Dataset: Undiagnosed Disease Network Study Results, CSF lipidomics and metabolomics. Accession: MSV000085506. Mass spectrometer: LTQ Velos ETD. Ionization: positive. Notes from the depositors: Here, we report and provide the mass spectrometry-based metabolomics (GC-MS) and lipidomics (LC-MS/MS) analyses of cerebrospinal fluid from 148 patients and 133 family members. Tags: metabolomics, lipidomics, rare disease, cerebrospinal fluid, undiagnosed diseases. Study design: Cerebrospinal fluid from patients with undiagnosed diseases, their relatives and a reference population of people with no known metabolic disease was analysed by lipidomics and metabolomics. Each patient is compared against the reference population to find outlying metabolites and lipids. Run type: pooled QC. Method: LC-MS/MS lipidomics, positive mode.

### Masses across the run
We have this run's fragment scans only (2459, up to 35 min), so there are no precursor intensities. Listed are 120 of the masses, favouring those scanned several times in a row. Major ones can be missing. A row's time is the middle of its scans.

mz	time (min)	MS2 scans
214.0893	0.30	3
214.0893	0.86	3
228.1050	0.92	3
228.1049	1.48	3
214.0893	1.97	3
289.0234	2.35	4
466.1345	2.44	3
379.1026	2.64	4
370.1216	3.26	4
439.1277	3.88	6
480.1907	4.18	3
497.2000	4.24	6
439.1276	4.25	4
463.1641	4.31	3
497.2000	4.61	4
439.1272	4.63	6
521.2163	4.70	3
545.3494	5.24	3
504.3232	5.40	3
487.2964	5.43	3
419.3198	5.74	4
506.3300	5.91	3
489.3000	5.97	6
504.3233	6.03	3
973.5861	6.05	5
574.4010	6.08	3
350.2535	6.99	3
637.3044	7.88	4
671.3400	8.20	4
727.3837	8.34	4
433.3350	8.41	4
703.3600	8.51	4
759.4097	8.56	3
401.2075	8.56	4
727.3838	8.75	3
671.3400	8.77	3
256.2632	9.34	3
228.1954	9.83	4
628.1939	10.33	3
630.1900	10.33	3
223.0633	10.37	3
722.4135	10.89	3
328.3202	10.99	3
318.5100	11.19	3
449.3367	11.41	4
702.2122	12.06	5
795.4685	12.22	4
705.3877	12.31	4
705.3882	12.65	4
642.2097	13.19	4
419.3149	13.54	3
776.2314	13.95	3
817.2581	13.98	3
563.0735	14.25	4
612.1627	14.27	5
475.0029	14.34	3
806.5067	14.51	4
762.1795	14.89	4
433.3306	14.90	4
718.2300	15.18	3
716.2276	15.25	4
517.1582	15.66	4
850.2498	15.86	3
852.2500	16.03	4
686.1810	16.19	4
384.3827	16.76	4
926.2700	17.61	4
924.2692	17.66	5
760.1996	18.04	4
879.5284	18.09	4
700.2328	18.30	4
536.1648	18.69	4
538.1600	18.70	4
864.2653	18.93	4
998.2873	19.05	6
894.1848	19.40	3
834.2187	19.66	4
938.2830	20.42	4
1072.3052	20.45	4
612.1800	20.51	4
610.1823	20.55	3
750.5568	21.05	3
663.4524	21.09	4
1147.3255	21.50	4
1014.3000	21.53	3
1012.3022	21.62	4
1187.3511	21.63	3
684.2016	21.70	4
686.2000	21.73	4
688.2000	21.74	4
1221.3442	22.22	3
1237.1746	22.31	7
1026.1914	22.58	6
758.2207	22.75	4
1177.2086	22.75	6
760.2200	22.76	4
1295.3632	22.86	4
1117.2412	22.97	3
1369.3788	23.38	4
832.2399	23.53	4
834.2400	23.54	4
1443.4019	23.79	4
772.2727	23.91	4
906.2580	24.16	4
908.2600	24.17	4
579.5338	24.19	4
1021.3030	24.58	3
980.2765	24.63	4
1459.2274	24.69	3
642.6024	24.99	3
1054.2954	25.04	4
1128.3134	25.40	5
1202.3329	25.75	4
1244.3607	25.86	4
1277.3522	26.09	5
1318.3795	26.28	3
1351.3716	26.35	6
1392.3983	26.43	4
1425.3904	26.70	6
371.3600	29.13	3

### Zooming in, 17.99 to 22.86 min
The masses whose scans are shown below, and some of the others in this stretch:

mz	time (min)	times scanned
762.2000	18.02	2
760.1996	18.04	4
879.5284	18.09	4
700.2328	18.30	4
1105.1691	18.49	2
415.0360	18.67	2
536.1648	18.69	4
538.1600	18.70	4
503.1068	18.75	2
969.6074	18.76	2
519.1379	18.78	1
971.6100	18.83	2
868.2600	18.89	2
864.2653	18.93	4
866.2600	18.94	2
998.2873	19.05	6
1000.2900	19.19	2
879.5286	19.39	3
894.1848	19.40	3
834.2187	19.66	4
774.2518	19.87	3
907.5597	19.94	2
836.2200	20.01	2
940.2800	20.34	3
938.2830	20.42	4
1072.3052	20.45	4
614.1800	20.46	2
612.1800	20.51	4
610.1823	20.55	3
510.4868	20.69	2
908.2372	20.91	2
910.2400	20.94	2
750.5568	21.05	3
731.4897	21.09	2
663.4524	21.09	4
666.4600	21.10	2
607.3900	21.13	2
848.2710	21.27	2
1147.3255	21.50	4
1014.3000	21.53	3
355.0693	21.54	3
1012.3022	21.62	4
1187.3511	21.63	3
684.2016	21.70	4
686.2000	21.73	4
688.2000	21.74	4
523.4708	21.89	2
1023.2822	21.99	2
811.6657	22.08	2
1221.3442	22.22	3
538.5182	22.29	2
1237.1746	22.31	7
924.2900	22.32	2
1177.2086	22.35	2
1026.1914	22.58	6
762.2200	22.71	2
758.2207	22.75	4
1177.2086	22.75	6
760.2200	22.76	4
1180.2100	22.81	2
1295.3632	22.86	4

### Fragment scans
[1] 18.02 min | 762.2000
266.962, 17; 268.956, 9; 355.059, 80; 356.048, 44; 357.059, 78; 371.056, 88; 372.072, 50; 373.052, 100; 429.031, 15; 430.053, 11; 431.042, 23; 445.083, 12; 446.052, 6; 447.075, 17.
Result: Likely siloxane background ion. A better scan would help confirm this. Estimated probability 0.93.

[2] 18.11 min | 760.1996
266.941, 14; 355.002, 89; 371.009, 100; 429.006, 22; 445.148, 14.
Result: Likely siloxane background ion. A better scan would help confirm this. Estimated probability 0.93.

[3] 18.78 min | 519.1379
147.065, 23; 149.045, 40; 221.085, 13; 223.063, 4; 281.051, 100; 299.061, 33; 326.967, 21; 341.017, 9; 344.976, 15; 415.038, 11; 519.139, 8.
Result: Fragments with one fitting formula: 149.045 C5H9O5+, 147.065 C6H11O4+. No formula scored well. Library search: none.

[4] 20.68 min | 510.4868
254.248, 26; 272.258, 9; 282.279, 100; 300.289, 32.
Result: Fragment formulas: 300.289 C18H38NO2+, 282.279 C18H36NO+, 272.258 C16H34NO2+, 254.248 C16H32NO+. Ion C32H64NO3+, likely [M+H]+ of C32H63NO3; structure open. Estimated probability 0.98. Likely class: Fatty Acyls.
Ranked candidates for C32H63NO3 [M+H]+: 2-(hexadecanoylamino)ethyl tetradecanoate, CCCCCCCCCCCCCCCC(=O)NCCOC(=O)CCCCCCCCCCCCC: 0.24; N-(2-hydroxyethyl)-N-tetradecanoylhexadecanamide, CCCCCCCCCCCCCCCC(=O)N(CCO)C(=O)CCCCCCCCCCCCC: 0.06; CCCCCCCCCCCCCCCC(=O)OCCNC(=O)CCCCCCCCCCCCC (in silico): 0.03; none of these: 0.67

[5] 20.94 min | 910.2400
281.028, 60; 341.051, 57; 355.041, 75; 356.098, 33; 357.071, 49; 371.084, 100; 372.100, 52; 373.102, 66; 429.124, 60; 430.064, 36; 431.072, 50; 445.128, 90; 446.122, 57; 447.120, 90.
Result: Likely siloxane background ion. A better scan would help confirm this. Estimated probability 0.93.

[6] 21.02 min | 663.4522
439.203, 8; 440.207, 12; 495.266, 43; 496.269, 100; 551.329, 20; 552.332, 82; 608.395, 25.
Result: Likely Tris(2,4-di-tert-butylphenyl)phosphate, CC(C)(C)c1ccc(OP(=O)(Oc2ccc(C(C)(C)C)cc2C(C)(C)C)Oc2ccc(C(C)(C)C)cc2C(C)(C)C)c(C(C)(C)C)c1 (C42H63O4P, [M+H]+).

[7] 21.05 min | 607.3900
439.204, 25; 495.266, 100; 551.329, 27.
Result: Mass differences fit C4H8 to 551.329. Assigned ions: 551.329 C34H48O4P+, 495.266 C30H40O4P+. Ion C38H56O4P+, likely [M+H]+ of C38H55O4P; structure open. Estimated probability 0.88.
Ranked candidates for C38H55O4P [M+H]+: CC(C)(C)c1ccc(OP(=O)(Oc2ccc(C(C)(C)C)cc2C(C)(C)C)Oc2ccc(C(C)(C)C)cc2C(C)(C)C)cc1 (in silico): 0.16; (2-tert-butylphenyl) bis(2,4-ditert-butylphenyl) phosphate, CC(C)(C)c1ccc(OP(=O)(Oc2ccccc2C(C)(C)C)Oc2ccc(C(C)(C)C)cc2C(C)(C)C)c(C(C)(C)C)c1: 0.04; none of these: 0.80

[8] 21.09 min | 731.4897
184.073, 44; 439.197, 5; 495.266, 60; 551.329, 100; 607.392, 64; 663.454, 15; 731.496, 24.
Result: No formula scored well. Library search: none.

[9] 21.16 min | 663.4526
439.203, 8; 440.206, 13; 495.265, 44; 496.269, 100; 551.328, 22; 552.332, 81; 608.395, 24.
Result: Peaks explained: 551.328 C34H48O4P+, 495.265 C30H40O4P+. Likely Tris(2,4-di-tert-butylphenyl)phosphate, CC(C)(C)c1ccc(OP(=O)(Oc2ccc(C(C)(C)C)cc2C(C)(C)C)Oc2ccc(C(C)(C)C)cc2C(C)(C)C)c(C(C)(C)C)c1 (C42H63O4P, [M+H]+).

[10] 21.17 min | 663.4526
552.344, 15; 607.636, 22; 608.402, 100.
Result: Ion formula C42H64O4P+; adduct and structure open. A better scan would help confirm this.

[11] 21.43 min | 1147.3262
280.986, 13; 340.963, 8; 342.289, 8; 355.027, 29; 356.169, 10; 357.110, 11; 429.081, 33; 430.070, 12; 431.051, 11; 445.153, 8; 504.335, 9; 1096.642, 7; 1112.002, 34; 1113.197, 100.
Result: Peaks explained: 429.081 C21H17O10+, 355.027 C12H12NaO11+. Ion formula probably C54H60NaO26+. Much of the strong signal is not assigned to this ion.

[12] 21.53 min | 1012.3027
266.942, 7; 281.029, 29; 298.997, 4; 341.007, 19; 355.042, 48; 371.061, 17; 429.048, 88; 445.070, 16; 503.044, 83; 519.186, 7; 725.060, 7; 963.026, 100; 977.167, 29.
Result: Likely siloxane background ion. A better scan would help confirm this. Estimated probability 0.93.

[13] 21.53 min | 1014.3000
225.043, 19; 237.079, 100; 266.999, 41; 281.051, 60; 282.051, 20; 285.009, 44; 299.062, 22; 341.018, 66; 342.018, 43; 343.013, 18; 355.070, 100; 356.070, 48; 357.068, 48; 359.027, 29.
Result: No formula scored well. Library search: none.

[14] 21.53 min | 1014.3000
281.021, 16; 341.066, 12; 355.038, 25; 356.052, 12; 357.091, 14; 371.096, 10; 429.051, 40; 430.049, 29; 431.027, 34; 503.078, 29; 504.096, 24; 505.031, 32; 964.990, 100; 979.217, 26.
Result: Likely siloxane background ion. A better scan would help confirm this. Estimated probability 0.93.

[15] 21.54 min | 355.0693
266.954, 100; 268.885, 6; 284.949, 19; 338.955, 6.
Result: Likely siloxane background ion. A better scan would help confirm this. Estimated probability 0.93.

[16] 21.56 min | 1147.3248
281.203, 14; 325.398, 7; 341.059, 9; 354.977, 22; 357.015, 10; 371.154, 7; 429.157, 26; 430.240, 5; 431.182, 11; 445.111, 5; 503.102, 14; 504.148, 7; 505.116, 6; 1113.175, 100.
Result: Ion formula probably C54H60NaO26+. Much of the strong signal is not assigned to this ion.

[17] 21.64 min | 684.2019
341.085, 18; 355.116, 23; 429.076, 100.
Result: Likely siloxane background ion. A better scan would help confirm this. Estimated probability 0.93.

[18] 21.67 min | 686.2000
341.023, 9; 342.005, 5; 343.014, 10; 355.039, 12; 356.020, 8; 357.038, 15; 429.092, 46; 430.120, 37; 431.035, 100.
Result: Likely siloxane background ion. A better scan would help confirm this. Estimated probability 0.93.

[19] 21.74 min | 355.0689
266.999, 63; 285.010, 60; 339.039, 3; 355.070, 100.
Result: Likely siloxane background ion. Estimated probability 0.95.

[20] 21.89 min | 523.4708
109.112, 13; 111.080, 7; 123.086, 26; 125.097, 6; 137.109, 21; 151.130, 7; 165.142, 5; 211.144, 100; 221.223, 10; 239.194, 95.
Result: Ion formula C33H63O4+; adduct and structure open. A better scan would help confirm this.

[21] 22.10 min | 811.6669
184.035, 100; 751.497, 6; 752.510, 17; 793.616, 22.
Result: Ion formula probably C47H92N2O6P+. A better scan would help confirm this.

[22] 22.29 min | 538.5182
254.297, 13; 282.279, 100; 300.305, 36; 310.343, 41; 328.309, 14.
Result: Ion C34H68NO3+, likely [M+H]+ of C34H67NO3; structure open. Estimated probability 0.70.
Ranked candidates for C34H67NO3 [M+H]+: CCCCCCCCCCCCCCCCCCCCCCCCCCCC(=O)NC(CC(C)C)C(=O)O: 0.16; 2-(hexadecanoylamino)ethyl hexadecanoate, CCCCCCCCCCCCCCCC(=O)NCCOC(=O)CCCCCCCCCCCCCCC: 0.07; none of these: 0.77

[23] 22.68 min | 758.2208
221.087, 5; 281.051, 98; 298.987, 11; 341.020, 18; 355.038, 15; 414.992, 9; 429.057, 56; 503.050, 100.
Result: Likely siloxane background ion. A better scan would help confirm this. Estimated probability 0.93.

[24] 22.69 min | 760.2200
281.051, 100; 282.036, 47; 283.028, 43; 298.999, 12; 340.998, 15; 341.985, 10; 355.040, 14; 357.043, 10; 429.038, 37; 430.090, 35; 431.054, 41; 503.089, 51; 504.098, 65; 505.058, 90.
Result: Likely siloxane background ion. A better scan would help confirm this. Estimated probability 0.93.

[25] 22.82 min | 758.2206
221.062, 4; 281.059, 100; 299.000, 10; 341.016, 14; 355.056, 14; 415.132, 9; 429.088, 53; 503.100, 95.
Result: Likely siloxane background ion. A better scan would help confirm this. Estimated probability 0.93.

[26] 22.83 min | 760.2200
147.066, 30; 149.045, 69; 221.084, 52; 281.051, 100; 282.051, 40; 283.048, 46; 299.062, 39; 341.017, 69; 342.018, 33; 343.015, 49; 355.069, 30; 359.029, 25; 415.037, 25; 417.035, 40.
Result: Fragments with one fitting formula: 149.045 C5H9O5+, 147.066 C6H11O4+. No formula scored well. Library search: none.

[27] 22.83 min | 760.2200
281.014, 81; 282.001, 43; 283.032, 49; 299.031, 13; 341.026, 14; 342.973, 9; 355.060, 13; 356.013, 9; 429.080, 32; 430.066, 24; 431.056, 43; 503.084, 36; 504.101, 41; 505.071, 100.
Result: Likely siloxane background ion. A better scan would help confirm this. Estimated probability 0.93.

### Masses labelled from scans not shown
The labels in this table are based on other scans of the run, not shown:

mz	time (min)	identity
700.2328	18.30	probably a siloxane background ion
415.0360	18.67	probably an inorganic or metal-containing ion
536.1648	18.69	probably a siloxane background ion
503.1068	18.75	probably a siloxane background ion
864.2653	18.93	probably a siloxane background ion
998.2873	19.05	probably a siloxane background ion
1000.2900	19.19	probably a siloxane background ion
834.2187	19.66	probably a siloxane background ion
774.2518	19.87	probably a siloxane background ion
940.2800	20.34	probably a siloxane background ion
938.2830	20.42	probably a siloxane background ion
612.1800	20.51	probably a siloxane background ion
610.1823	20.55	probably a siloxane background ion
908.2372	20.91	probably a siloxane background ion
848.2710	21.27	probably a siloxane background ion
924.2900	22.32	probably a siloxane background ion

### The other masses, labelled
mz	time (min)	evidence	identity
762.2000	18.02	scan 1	probably a siloxane background ion
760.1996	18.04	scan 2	probably a siloxane background ion
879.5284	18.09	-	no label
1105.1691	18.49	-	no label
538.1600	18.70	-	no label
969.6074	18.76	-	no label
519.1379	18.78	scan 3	no label
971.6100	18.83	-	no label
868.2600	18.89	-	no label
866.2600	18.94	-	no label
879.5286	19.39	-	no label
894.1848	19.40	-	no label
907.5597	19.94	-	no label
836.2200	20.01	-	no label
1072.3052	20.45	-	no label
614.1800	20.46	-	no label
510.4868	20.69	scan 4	probably C32H63NO3 [M+H]+
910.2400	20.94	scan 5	probably a siloxane background ion
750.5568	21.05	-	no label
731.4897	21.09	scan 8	no label
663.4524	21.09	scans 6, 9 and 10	likely Tris(2,4-di-tert-butylphenyl)phosphate, C42H63O4P [M+H]+, usually a lab contaminant
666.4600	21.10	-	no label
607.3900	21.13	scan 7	probably C38H55O4P [M+H]+
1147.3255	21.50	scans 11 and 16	tentatively C54H60NaO26+ (the spectrum may be mixed)
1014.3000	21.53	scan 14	probably a siloxane background ion
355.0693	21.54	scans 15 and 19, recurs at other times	probably a siloxane background ion (perhaps background, or a peak's tail)
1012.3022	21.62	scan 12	probably a siloxane background ion
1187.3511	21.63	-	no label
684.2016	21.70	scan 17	probably a siloxane background ion
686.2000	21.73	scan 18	probably a siloxane background ion
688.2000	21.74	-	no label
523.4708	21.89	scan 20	probably C33H63O4+
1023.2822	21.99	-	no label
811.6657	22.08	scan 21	tentatively C47H92N2O6P+
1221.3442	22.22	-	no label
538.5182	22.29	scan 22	probably C34H67NO3 [M+H]+
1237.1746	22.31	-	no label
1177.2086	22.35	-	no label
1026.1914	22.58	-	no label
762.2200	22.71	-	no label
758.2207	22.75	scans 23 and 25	probably a siloxane background ion
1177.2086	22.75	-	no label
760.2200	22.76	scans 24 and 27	probably a siloxane background ion
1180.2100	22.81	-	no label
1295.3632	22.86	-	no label